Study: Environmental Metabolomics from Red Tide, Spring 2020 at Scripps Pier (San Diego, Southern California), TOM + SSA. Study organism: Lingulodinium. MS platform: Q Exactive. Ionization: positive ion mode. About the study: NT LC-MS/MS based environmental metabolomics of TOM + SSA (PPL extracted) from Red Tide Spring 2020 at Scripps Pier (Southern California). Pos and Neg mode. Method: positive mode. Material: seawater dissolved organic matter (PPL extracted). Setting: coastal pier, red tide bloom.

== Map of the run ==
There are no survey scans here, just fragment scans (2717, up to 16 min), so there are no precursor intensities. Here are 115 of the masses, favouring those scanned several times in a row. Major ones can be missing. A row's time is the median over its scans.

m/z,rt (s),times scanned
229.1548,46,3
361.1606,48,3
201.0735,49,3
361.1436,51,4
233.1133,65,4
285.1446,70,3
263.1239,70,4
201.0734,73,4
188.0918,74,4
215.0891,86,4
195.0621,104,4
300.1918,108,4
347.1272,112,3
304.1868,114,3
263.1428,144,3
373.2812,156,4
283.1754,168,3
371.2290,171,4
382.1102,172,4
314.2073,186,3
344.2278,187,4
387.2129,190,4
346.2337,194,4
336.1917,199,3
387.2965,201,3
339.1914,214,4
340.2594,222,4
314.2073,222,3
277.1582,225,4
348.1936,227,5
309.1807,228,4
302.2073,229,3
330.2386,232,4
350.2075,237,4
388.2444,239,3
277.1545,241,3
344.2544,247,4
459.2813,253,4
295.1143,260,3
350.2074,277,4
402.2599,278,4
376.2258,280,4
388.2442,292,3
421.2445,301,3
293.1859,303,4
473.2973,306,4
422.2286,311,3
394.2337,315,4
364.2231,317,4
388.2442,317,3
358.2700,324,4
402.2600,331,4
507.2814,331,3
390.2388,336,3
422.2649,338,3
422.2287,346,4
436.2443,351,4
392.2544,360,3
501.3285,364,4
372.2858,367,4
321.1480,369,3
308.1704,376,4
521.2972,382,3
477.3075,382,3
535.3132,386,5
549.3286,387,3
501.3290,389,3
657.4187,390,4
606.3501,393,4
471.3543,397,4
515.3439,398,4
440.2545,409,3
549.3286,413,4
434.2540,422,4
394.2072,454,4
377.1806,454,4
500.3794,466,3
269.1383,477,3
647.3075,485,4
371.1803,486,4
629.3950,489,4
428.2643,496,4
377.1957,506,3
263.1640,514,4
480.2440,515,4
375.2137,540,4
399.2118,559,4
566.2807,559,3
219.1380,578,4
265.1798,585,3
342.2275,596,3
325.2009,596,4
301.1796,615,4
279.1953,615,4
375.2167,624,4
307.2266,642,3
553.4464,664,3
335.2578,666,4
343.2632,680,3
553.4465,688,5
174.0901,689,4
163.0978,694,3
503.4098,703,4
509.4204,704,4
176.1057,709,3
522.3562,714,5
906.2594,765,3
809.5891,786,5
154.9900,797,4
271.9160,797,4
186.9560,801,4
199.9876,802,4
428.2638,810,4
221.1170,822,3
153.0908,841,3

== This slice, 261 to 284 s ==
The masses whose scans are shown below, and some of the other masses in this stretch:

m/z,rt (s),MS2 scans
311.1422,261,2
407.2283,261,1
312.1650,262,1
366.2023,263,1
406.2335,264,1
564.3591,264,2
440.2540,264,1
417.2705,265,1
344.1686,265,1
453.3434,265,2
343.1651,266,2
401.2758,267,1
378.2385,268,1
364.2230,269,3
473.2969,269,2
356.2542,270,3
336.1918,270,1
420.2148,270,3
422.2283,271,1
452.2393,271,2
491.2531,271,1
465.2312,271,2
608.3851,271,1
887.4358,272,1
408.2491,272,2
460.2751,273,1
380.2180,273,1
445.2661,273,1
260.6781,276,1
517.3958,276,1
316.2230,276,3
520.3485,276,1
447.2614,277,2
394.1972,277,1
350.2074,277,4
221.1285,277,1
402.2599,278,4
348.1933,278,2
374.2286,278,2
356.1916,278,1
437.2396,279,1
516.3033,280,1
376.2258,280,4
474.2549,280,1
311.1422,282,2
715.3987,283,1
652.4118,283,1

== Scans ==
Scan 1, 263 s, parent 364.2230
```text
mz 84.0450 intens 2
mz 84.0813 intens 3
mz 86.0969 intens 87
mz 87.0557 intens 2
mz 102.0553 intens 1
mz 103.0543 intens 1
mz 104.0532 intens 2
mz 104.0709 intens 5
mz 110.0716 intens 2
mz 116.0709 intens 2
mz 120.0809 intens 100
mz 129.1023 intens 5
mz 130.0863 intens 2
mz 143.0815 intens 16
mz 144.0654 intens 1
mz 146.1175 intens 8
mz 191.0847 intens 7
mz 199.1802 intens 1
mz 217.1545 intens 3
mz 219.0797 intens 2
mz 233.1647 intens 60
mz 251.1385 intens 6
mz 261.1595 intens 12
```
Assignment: C19H30N3O4+; most likely C19H29N3O4 as [M+H]+. No structure assigned. Confidence 0.97.
Annotated peaks:
- 261.1595 C15H21N2O2+
- 251.1385 C13H19N2O3+
- 233.1647 C14H21N2O+
- 146.1175 C7H16NO2+
- 143.0815 C6H11N2O2+
- 129.1023 C6H13N2O+
- 104.0709 C4H10NO2+
- 86.0969 C5H12N+

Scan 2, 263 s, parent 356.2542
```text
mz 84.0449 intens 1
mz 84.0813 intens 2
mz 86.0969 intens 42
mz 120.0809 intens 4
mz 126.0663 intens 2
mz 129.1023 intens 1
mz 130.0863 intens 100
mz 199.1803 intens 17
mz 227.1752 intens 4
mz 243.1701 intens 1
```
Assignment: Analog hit: isoleucylisoleucyllysine | CCC(C)C(N)C(=O)NC(C(=O)NC(CCCCN)C(=O)O)C(C)CC | [M+H]+ | delta -17.0265 | -H3N. Ion formula C18H34N3O4+. The formula is firmer than the structure.
Annotated peaks:
- 243.1701 C12H23N2O3+
- 227.1752 C12H23N2O2+
- 199.1803 C11H23N2O+
- 130.0863 C6H12NO2+
- 129.1023 C6H13N2O+
- 86.0969 C5H12N+
- 84.0813 C5H10N+
- 84.0449 C4H6NO+

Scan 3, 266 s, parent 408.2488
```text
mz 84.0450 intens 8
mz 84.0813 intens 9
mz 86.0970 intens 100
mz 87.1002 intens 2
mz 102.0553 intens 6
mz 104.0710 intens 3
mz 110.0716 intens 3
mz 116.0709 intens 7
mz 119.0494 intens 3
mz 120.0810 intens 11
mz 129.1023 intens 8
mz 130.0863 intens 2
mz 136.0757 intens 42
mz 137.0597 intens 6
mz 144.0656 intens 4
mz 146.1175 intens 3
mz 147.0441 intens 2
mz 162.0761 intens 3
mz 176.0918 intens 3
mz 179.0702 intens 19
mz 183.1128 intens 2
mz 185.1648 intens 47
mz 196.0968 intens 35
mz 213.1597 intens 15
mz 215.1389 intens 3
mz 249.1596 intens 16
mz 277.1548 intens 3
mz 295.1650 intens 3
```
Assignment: C21H34N3O5+; most likely C21H33N3O5 as [M+H]+. No structure assigned. Confidence 0.99. Class: Polypeptides.
Annotated peaks:
- 249.1596 C14H21N2O2+
- 213.1597 C11H21N2O2+
- 196.0968 C10H14NO3+
- 185.1648 C10H21N2O+
- 179.0702 C10H11O3+
- 137.0597 C8H9O2+
- 136.0757 C8H10NO+
- 129.1023 C6H13N2O+
- 116.0709 C5H10NO2+
- 102.0553 C4H8NO2+
- 86.0970 C5H12N+
- 84.0813 C5H10N+
- 84.0450 C4H6NO+

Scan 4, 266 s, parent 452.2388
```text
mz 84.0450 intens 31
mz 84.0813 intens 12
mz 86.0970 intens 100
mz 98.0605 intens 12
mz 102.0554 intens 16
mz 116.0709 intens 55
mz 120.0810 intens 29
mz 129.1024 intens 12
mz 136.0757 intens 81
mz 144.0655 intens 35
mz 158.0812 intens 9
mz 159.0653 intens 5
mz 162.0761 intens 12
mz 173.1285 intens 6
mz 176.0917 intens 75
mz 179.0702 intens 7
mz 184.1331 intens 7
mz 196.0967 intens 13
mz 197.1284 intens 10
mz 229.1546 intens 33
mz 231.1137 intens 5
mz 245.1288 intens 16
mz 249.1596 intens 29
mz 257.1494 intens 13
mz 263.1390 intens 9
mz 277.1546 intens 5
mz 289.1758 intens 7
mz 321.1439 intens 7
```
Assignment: C22H34N3O7+; most likely C22H33N3O7 as [M+H]+. No structure assigned. Confidence 0.99.
Annotated peaks:
- 321.1439 C16H21N2O5+
- 289.1758 C13H25N2O5+
- 277.1546 C15H21N2O3+
- 263.1390 C14H19N2O3+
- 257.1494 C12H21N2O4+
- 249.1596 C14H21N2O2+
- 245.1288 C14H17N2O2+
- 231.1137 C13H15N2O2+
- 229.1546 C11H21N2O3+
- 197.1284 C10H17N2O2+
- 196.0967 C10H14NO3+
- 184.1331 C10H18NO2+
- 179.0702 C10H11O3+
- 176.0917 C7H14NO4+
- 173.1285 C8H17N2O2+
- 162.0761 C6H12NO4+
- 159.0653 C7H11O4+
- 158.0812 C7H12NO3+
- 144.0655 C6H10NO3+
- 136.0757 C8H10NO+
- 129.1024 C6H13N2O+
- 116.0709 C5H10NO2+
- 102.0554 C4H8NO2+
- 98.0605 C5H8NO+
- 86.0970 C5H12N+
- 84.0813 C5H10N+
- 84.0450 C4H6NO+

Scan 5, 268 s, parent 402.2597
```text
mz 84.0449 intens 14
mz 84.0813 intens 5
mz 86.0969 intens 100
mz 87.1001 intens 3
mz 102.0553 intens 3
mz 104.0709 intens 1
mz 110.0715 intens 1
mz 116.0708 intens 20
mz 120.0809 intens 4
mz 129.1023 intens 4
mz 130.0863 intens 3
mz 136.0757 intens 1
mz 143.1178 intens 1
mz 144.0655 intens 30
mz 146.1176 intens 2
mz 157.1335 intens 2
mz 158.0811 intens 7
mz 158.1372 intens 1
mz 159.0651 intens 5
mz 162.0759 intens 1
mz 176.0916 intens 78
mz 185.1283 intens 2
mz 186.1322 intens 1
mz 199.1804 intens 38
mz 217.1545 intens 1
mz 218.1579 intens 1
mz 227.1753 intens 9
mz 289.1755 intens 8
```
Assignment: C19H36N3O6+; most likely C19H35N3O6 as [M+H]+. No structure assigned. Confidence 0.99. Class: Polypeptides.
Annotated peaks:
- 289.1755 C13H25N2O5+
- 227.1753 C12H23N2O2+
- 199.1804 C11H23N2O+
- 176.0916 C7H14NO4+
- 159.0651 C7H11O4+
- 158.0811 C7H12NO3+
- 144.0655 C6H10NO3+
- 129.1023 C6H13N2O+
- 116.0708 C5H10NO2+
- 86.0969 C5H12N+
- 84.0813 C5H10N+
- 84.0449 C4H6NO+

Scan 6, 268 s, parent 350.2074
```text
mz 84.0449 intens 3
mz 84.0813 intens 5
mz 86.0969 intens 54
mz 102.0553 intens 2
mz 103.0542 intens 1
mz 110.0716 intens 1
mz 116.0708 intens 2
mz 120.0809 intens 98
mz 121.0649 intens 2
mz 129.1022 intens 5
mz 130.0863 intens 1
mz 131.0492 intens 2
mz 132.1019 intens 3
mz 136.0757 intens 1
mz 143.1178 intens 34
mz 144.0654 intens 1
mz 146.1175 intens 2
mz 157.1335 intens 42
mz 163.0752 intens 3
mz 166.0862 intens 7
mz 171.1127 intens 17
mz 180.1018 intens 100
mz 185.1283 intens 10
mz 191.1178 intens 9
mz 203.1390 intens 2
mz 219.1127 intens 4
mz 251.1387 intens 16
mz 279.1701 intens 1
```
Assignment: C18H28N3O4+; most likely C18H27N3O4 as [M+H]+. No structure assigned. Confidence 1.00.
Annotated peaks:
- 251.1387 C13H19N2O3+ loss of C5H9NO
- 219.1127 C12H15N2O2+
- 191.1178 C11H15N2O+
- 185.1283 C9H17N2O2+
- 180.1018 C10H14NO2+
- 171.1127 C8H15N2O2+
- 166.0862 C9H12NO2+
- 157.1335 C8H17N2O+
- 143.1178 C7H15N2O+
- 129.1022 C6H13N2O+
- 86.0969 C5H12N+
- 84.0813 C5H10N+

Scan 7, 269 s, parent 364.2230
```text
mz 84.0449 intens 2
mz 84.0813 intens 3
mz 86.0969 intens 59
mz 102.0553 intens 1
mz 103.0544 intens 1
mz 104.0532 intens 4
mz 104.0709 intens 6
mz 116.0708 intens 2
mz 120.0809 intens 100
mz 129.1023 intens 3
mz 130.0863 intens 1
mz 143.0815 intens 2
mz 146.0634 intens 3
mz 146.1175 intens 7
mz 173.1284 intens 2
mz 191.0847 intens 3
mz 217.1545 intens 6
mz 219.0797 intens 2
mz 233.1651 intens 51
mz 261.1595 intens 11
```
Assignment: C19H30N3O4+; most likely C19H29N3O4 as [M+H]+. No structure assigned. Confidence 0.97.
Annotated peaks:
- 261.1595 C15H21N2O2+
- 233.1651 C14H21N2O+
- 217.1545 C10H21N2O3+
- 146.1175 C7H16NO2+
- 104.0709 C4H10NO2+
- 86.0969 C5H12N+

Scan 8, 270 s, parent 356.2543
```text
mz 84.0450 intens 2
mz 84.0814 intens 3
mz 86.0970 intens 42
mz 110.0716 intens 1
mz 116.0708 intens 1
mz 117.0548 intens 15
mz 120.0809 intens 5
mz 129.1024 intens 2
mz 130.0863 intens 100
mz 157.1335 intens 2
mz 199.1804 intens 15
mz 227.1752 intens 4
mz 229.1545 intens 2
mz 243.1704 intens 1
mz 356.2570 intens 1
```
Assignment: The ion is C18H34N3O4+. Confidence 1.00.
Annotated peaks:
- 356.2570 C18H34N3O4+ (precursor)
- 199.1804 C11H23N2O+
- 130.0863 C6H12NO2+
- 117.0548 C5H9O3+
- 86.0970 C5H12N+

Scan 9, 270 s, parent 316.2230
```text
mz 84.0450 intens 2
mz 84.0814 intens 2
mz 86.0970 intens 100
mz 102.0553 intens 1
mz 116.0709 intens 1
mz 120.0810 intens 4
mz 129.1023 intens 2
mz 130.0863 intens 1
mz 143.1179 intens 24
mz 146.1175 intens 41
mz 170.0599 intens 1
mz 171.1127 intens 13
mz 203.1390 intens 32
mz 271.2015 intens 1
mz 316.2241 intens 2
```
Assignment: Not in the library, but it fragments like H-Leu-Ile-OH (CCC(C)C(NC(=O)C(N)CC(C)C)C(=O)O) offset by +71.0371 = +C3H5NO. Formula C15H29N3O4, [M+H]+. The scaffold is a hypothesis.
Annotated peaks:
- 316.2241 C15H30N3O4+ (precursor)
- 203.1390 C9H19N2O3+
- 146.1175 C7H16NO2+
- 143.1179 C7H15N2O+
- 129.1023 C6H13N2O+
- 116.0709 C5H10NO2+
- 86.0970 C5H12N+
- 84.0814 C5H10N+

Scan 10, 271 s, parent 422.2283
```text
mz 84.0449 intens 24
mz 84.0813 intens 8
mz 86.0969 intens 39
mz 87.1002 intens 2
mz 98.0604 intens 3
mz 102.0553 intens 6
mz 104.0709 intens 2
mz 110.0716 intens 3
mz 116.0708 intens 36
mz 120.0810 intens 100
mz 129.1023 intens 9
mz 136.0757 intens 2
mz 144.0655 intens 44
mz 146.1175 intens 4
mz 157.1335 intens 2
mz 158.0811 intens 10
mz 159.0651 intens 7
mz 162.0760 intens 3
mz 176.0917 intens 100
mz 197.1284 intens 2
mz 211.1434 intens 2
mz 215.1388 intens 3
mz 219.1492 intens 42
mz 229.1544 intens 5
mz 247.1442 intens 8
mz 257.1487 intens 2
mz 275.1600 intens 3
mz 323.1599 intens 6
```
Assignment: C21H32N3O6+; most likely C21H31N3O6 as [M+H]+. No structure assigned. Confidence 0.97.
Annotated peaks:
- 323.1599 C16H23N2O5+ loss of C5H9NO
- 247.1442 C14H19N2O2+
- 229.1544 C11H21N2O3+
- 219.1492 C13H19N2O+
- 176.0917 C7H14NO4+
- 159.0651 C7H11O4+
- 158.0811 C7H12NO3+
- 144.0655 C6H10NO3+
- 129.1023 C6H13N2O+
- 116.0708 C5H10NO2+
- 102.0553 C4H8NO2+
- 86.0969 C5H12N+
- 84.0813 C5H10N+
- 84.0449 C4H6NO+

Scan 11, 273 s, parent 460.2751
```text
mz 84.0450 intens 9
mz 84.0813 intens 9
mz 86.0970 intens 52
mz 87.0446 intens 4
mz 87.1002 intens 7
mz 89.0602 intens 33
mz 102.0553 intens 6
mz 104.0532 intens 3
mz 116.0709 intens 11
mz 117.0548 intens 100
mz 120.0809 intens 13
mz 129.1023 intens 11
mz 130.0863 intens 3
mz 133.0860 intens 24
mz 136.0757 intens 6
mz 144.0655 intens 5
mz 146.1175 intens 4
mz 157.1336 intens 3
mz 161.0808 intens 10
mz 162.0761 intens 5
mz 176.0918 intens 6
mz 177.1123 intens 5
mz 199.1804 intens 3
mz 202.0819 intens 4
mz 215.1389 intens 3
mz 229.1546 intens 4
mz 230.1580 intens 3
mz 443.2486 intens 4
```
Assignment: The ion is C19H42NO11+. Confidence 1.00. Class: Carboxylic acids and derivatives.
Annotated peaks:
- 177.1123 C8H17O4+
- 176.0918 C7H14NO4+
- 162.0761 C6H12NO4+
- 161.0808 C7H13O4+
- 133.0860 C6H13O3+
- 117.0548 C5H9O3+
- 89.0602 C4H9O2+

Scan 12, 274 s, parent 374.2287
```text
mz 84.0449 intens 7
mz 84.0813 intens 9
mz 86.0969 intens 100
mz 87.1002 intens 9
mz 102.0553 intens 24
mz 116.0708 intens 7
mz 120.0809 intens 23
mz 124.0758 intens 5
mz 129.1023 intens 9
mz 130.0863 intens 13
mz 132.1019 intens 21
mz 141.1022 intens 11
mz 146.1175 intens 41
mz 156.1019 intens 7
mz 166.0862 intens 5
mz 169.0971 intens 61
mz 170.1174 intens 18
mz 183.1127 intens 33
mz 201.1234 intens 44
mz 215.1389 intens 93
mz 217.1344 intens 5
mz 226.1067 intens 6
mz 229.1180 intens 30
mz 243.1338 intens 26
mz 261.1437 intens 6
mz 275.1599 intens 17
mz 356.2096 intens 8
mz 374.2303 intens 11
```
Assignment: C17H32N3O6+; most likely C17H31N3O6 as [M+H]+. No structure assigned. Confidence 0.96.
Annotated peaks:
- 374.2303 C17H32N3O6+ (precursor)
- 275.1599 C12H23N2O5+ loss of C5H9NO
- 243.1338 C11H19N2O4+
- 229.1180 C10H17N2O4+
- 226.1067 C11H16NO4+
- 215.1389 C10H19N2O3+
- 201.1234 C9H17N2O3+
- 183.1127 C9H15N2O2+
- 170.1174 C9H16NO2+
- 169.0971 C8H13N2O2+
- 166.0862 C9H12NO2+
- 156.1019 C8H14NO2+
- 146.1175 C7H16NO2+
- 141.1022 C7H13N2O+
- 132.1019 C6H14NO2+
- 130.0863 C6H12NO2+
- 129.1023 C6H13N2O+
- 124.0758 C7H10NO+
- 116.0708 C5H10NO2+
- 102.0553 C4H8NO2+
- 86.0969 C5H12N+
- 84.0813 C5H10N+
- 84.0449 C4H6NO+

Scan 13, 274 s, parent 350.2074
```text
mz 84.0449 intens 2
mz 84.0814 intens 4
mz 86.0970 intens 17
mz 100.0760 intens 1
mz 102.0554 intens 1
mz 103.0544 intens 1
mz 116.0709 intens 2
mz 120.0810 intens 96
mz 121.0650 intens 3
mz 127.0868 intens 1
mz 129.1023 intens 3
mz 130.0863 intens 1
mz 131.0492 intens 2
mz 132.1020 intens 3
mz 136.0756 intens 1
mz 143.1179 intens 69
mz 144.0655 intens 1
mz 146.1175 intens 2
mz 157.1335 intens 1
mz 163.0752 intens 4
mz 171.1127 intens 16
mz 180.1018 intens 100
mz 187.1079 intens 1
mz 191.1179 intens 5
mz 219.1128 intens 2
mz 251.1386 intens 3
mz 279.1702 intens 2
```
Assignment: C18H28N3O4+; most likely C18H27N3O4 as [M+H]+. No structure assigned. Confidence 0.97.
Possible structures for C18H27N3O4 [M+H]+ (probability):
- COC(=O)C(Cc1ccccc1)NC(=O)C(NC(=O)C(C)N)C(C)C (in silico) 0.14
- not listed 0.86
Annotated peaks:
- 191.1179 C11H15N2O+
- 180.1018 C10H14NO2+
- 171.1127 C8H15N2O2+
- 143.1179 C7H15N2O+
- 86.0970 C5H12N+

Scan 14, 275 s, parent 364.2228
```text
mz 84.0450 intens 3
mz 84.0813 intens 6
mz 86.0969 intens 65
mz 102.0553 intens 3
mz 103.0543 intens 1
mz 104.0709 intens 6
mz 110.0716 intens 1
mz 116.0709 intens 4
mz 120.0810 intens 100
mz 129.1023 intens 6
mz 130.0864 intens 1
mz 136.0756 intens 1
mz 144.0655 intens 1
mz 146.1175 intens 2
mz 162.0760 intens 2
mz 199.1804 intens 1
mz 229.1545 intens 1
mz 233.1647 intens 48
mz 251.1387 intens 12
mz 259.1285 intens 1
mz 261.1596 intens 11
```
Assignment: C19H30N3O4+; most likely C19H29N3O4 as [M+H]+. No structure assigned. Confidence 0.96.
Annotated peaks:
- 261.1596 C15H21N2O2+
- 251.1387 C13H19N2O3+
- 233.1647 C14H21N2O+
- 129.1023 C6H13N2O+
- 116.0709 C5H10NO2+
- 104.0709 C4H10NO2+
- 86.0969 C5H12N+
- 84.0813 C5H10N+

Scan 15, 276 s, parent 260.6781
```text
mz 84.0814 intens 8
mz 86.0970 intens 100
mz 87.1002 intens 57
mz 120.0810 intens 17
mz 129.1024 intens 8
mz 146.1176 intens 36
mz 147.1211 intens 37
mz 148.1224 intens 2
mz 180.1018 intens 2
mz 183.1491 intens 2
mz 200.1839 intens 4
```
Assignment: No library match. No formula scored well.

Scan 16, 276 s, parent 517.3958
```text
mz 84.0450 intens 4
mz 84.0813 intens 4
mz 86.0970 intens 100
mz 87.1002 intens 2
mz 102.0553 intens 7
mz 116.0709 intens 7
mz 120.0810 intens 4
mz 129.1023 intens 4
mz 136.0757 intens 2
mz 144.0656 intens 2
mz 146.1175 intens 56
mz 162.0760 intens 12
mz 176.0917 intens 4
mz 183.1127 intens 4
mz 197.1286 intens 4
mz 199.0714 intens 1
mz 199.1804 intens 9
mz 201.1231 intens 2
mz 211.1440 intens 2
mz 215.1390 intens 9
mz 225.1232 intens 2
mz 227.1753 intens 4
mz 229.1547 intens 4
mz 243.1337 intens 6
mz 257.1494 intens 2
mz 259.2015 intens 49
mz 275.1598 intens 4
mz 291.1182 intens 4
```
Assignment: The ion is C26H53N4O6+. Confidence 0.98. Class: Carboxylic acids and derivatives.
Annotated peaks:
- 259.2015 C13H27N2O3+
- 243.1337 C11H19N2O4+
- 215.1390 C10H19N2O3+
- 199.1804 C11H23N2O+
- 162.0760 C6H12NO4+
- 146.1175 C7H16NO2+
- 129.1023 C6H13N2O+
- 116.0709 C5H10NO2+
- 102.0553 C4H8NO2+
- 86.0970 C5H12N+
- 84.0450 C4H6NO+

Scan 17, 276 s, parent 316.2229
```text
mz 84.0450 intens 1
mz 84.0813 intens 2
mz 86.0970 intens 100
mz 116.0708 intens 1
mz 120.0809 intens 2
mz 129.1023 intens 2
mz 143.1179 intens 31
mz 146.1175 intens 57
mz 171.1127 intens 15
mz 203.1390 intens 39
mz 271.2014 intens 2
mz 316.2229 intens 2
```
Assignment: Level 3: related to the [M+H]+ ion of H-Leu-Ile-OH, CCC(C)C(NC(=O)C(N)CC(C)C)C(=O)O, with +C3H5NO (+71.0371 Da). Formula C15H29N3O4, [M+H]+. The scaffold is a hypothesis.
Annotated peaks:
- 316.2229 C15H30N3O4+ (precursor)
- 203.1390 C9H19N2O3+
- 146.1175 C7H16NO2+
- 143.1179 C7H15N2O+
- 129.1023 C6H13N2O+
- 116.0708 C5H10NO2+
- 86.0970 C5H12N+
- 84.0813 C5H10N+

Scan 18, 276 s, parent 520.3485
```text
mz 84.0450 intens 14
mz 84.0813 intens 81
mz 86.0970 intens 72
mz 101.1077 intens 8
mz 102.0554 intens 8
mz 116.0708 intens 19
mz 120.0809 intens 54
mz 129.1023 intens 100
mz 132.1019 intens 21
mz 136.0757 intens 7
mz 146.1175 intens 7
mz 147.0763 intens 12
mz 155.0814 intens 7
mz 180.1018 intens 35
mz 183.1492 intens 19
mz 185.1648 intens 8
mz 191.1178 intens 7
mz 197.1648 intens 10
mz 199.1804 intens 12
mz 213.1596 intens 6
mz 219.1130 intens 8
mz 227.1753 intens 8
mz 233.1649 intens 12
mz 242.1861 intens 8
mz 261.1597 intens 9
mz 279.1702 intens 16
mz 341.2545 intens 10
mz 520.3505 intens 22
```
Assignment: C27H46N5O5+; most likely C27H45N5O5 as [M+H]+. No structure assigned. Confidence 0.75.
Annotated peaks:
- 520.3505 C27H46N5O5+ (precursor)
- 341.2545 C17H33N4O3+
- 279.1702 C15H23N2O3+
- 261.1597 C15H21N2O2+
- 242.1861 C12H24N3O2+
- 233.1649 C14H21N2O+
- 227.1753 C12H23N2O2+
- 219.1130 C12H15N2O2+
- 213.1596 C11H21N2O2+
- 199.1804 C11H23N2O+
- 197.1648 C11H21N2O+
- 191.1178 C11H15N2O+
- 185.1648 C10H21N2O+
- 183.1492 C10H19N2O+
- 180.1018 C10H14NO2+
- 155.0814 C7H11N2O2+
- 147.0763 C5H11N2O3+
- 146.1175 C7H16NO2+
- 136.0757 C8H10NO+
- 132.1019 C6H14NO2+
- 129.1023 C6H13N2O+
- 116.0708 C5H10NO2+
- 102.0554 C4H8NO2+
- 101.1077 C5H13N2+
- 86.0970 C5H12N+
- 84.0813 C5H10N+
- 84.0450 C4H6NO+

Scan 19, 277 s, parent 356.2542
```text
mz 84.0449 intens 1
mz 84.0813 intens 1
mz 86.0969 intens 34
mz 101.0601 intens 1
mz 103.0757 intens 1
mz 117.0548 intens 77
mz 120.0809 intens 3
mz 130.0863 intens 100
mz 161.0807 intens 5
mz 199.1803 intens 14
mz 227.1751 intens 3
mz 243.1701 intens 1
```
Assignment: C18H34N3O4+; most likely C18H33N3O4 as [M+H]+. No structure assigned. Confidence 0.96.
Possible structures for C18H33N3O4 [M+H]+ (probability):
- CCC(C)C(N)C(=O)NC(C(=O)N1CCCC1C(=O)OC)C(C)CC (in silico) 0.06
- CCC(C)C(NC(=O)C(N)CC(C)C)C(=O)N1CCCC1C(=O)OC (in silico) 0.05
- not listed 0.89
Annotated peaks:
- 199.1803 C11H23N2O+
- 161.0807 C7H13O4+
- 130.0863 C6H12NO2+
- 117.0548 C5H9O3+
- 86.0969 C5H12N+

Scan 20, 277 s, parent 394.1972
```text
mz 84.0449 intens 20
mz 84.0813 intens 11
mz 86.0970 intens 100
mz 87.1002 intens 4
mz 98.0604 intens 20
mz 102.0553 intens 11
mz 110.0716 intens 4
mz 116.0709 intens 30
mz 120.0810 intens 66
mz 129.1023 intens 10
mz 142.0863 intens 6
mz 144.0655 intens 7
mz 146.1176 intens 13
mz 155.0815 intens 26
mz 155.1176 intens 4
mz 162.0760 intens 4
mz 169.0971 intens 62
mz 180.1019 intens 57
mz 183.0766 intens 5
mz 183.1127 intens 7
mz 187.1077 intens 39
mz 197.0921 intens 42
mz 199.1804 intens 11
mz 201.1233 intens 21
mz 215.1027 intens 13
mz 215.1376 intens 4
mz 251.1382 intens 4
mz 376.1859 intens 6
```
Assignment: C19H28N3O6+; most likely C19H27N3O6 as [M+H]+. No structure assigned. Confidence 0.98.
Annotated peaks:
- 376.1859 C19H26N3O5+ loss of H2O
- 215.1027 C9H15N2O4+
- 201.1233 C9H17N2O3+
- 199.1804 C11H23N2O+
- 197.0921 C9H13N2O3+
- 187.1077 C8H15N2O3+
- 183.1127 C9H15N2O2+
- 183.0766 C8H11N2O3+
- 180.1019 C10H14NO2+
- 169.0971 C8H13N2O2+
- 162.0760 C6H12NO4+
- 155.1176 C8H15N2O+
- 155.0815 C7H11N2O2+
- 146.1176 C7H16NO2+
- 144.0655 C6H10NO3+
- 142.0863 C7H12NO2+
- 129.1023 C6H13N2O+
- 116.0709 C5H10NO2+
- 110.0716 C5H8N3+
- 102.0553 C4H8NO2+
- 98.0604 C5H8NO+
- 86.0970 C5H12N+
- 84.0813 C5H10N+
- 84.0449 C4H6NO+

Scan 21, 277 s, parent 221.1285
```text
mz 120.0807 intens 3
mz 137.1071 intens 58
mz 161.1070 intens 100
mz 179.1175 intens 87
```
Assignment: C12H17N2O2+; most likely C12H16N2O2 as [M+H]+. No structure assigned. Confidence 1.00. Class: Benzene and substituted derivatives.
Annotated peaks:
- 179.1175 C10H15N2O+ loss of C2H2O
- 161.1070 C10H13N2+ loss of C2H4O2
- 137.1071 C8H13N2+ loss of C4H4O2

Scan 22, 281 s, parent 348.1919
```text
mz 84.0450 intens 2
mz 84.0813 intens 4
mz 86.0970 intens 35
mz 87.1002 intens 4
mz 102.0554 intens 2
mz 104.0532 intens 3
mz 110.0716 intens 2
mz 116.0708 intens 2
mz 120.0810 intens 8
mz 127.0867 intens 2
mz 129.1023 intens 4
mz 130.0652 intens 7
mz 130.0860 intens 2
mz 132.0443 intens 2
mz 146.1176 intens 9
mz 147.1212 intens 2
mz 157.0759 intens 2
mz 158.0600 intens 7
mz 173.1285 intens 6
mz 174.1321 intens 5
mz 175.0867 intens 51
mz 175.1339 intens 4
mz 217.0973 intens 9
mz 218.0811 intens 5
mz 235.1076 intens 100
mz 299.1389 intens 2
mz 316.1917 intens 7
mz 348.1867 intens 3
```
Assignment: Best ion formula, uncertain: C18H26N3O4+. Another ion of the same compound would help confirm this. Confidence 0.61.
Annotated peaks:
- 235.1076 C12H15N2O3+
- 218.0811 C12H12NO3+
- 217.0973 C12H13N2O2+
- 175.0867 C10H11N2O+
- 173.1285 C8H17N2O2+
- 158.0600 C10H8NO+
- 146.1176 C7H16NO2+
- 130.0652 C9H8N+
- 86.0970 C5H12N+

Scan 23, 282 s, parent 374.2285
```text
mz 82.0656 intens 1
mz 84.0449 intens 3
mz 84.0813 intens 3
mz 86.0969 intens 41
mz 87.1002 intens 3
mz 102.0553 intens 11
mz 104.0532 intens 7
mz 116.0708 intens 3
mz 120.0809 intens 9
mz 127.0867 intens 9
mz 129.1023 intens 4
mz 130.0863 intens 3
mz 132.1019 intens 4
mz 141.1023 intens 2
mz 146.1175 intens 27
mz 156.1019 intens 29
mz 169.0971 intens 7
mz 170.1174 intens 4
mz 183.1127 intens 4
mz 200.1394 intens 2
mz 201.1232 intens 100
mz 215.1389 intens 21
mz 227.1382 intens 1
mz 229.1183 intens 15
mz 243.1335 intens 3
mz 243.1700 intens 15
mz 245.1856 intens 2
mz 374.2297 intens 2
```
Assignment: C17H32N3O6+; most likely C17H31N3O6 as [M+H]+. No structure assigned. Confidence 1.00. Class: Polypeptides.
Annotated peaks:
- 374.2297 C17H32N3O6+ (precursor)
- 243.1700 C12H23N2O3+
- 229.1183 C10H17N2O4+
- 215.1389 C10H19N2O3+
- 201.1232 C9H17N2O3+
- 169.0971 C8H13N2O2+
- 156.1019 C8H14NO2+
- 146.1175 C7H16NO2+
- 132.1019 C6H14NO2+
- 127.0867 C6H11N2O+
- 102.0553 C4H8NO2+
- 86.0969 C5H12N+

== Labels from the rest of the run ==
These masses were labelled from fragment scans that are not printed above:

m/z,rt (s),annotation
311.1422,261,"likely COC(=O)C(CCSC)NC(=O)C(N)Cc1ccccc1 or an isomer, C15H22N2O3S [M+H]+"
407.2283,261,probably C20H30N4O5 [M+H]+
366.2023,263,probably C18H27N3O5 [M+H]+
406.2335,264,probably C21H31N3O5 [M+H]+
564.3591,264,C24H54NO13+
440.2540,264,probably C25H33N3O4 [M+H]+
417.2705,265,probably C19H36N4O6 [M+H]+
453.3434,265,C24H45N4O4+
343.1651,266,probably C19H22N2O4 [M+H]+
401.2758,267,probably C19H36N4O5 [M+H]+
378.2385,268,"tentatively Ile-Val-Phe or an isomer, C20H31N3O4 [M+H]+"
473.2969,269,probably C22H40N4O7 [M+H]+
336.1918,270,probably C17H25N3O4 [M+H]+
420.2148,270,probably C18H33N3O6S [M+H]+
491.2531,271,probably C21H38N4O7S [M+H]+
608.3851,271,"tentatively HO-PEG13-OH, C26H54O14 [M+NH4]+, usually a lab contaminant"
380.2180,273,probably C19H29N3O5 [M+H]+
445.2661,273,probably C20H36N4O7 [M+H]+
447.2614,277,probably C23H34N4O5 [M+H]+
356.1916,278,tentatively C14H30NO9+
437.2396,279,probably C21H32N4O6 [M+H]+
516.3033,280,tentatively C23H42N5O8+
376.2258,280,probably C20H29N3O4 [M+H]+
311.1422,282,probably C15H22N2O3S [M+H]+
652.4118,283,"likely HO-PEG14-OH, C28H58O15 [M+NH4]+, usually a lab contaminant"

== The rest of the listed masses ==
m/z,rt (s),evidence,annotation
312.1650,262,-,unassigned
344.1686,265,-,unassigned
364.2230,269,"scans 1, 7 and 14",probably C19H29N3O4 [M+H]+
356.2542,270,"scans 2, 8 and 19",probably C18H33N3O4 [M+H]+
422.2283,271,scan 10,probably C21H31N3O6 [M+H]+
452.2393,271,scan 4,probably C22H33N3O7 [M+H]+
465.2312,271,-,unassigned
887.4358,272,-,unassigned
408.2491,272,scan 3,probably C21H33N3O5 [M+H]+
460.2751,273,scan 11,"C19H42NO11+, in a PEG-type series, so probably a contaminant"
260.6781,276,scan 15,unassigned
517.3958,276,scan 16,C26H53N4O6+
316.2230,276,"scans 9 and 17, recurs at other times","probably C15H29N3O4 [M+H]+ (perhaps background, or a peak's tail)"
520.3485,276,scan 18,probably C27H45N5O5 [M+H]+
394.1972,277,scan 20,probably C19H27N3O6 [M+H]+
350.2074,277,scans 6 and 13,probably C18H27N3O4 [M+H]+
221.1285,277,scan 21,probably C12H16N2O2 [M+H]+
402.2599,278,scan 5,probably C19H35N3O6 [M+H]+
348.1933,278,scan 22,tentatively C18H26N3O4+
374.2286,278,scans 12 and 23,probably C17H31N3O6 [M+H]+
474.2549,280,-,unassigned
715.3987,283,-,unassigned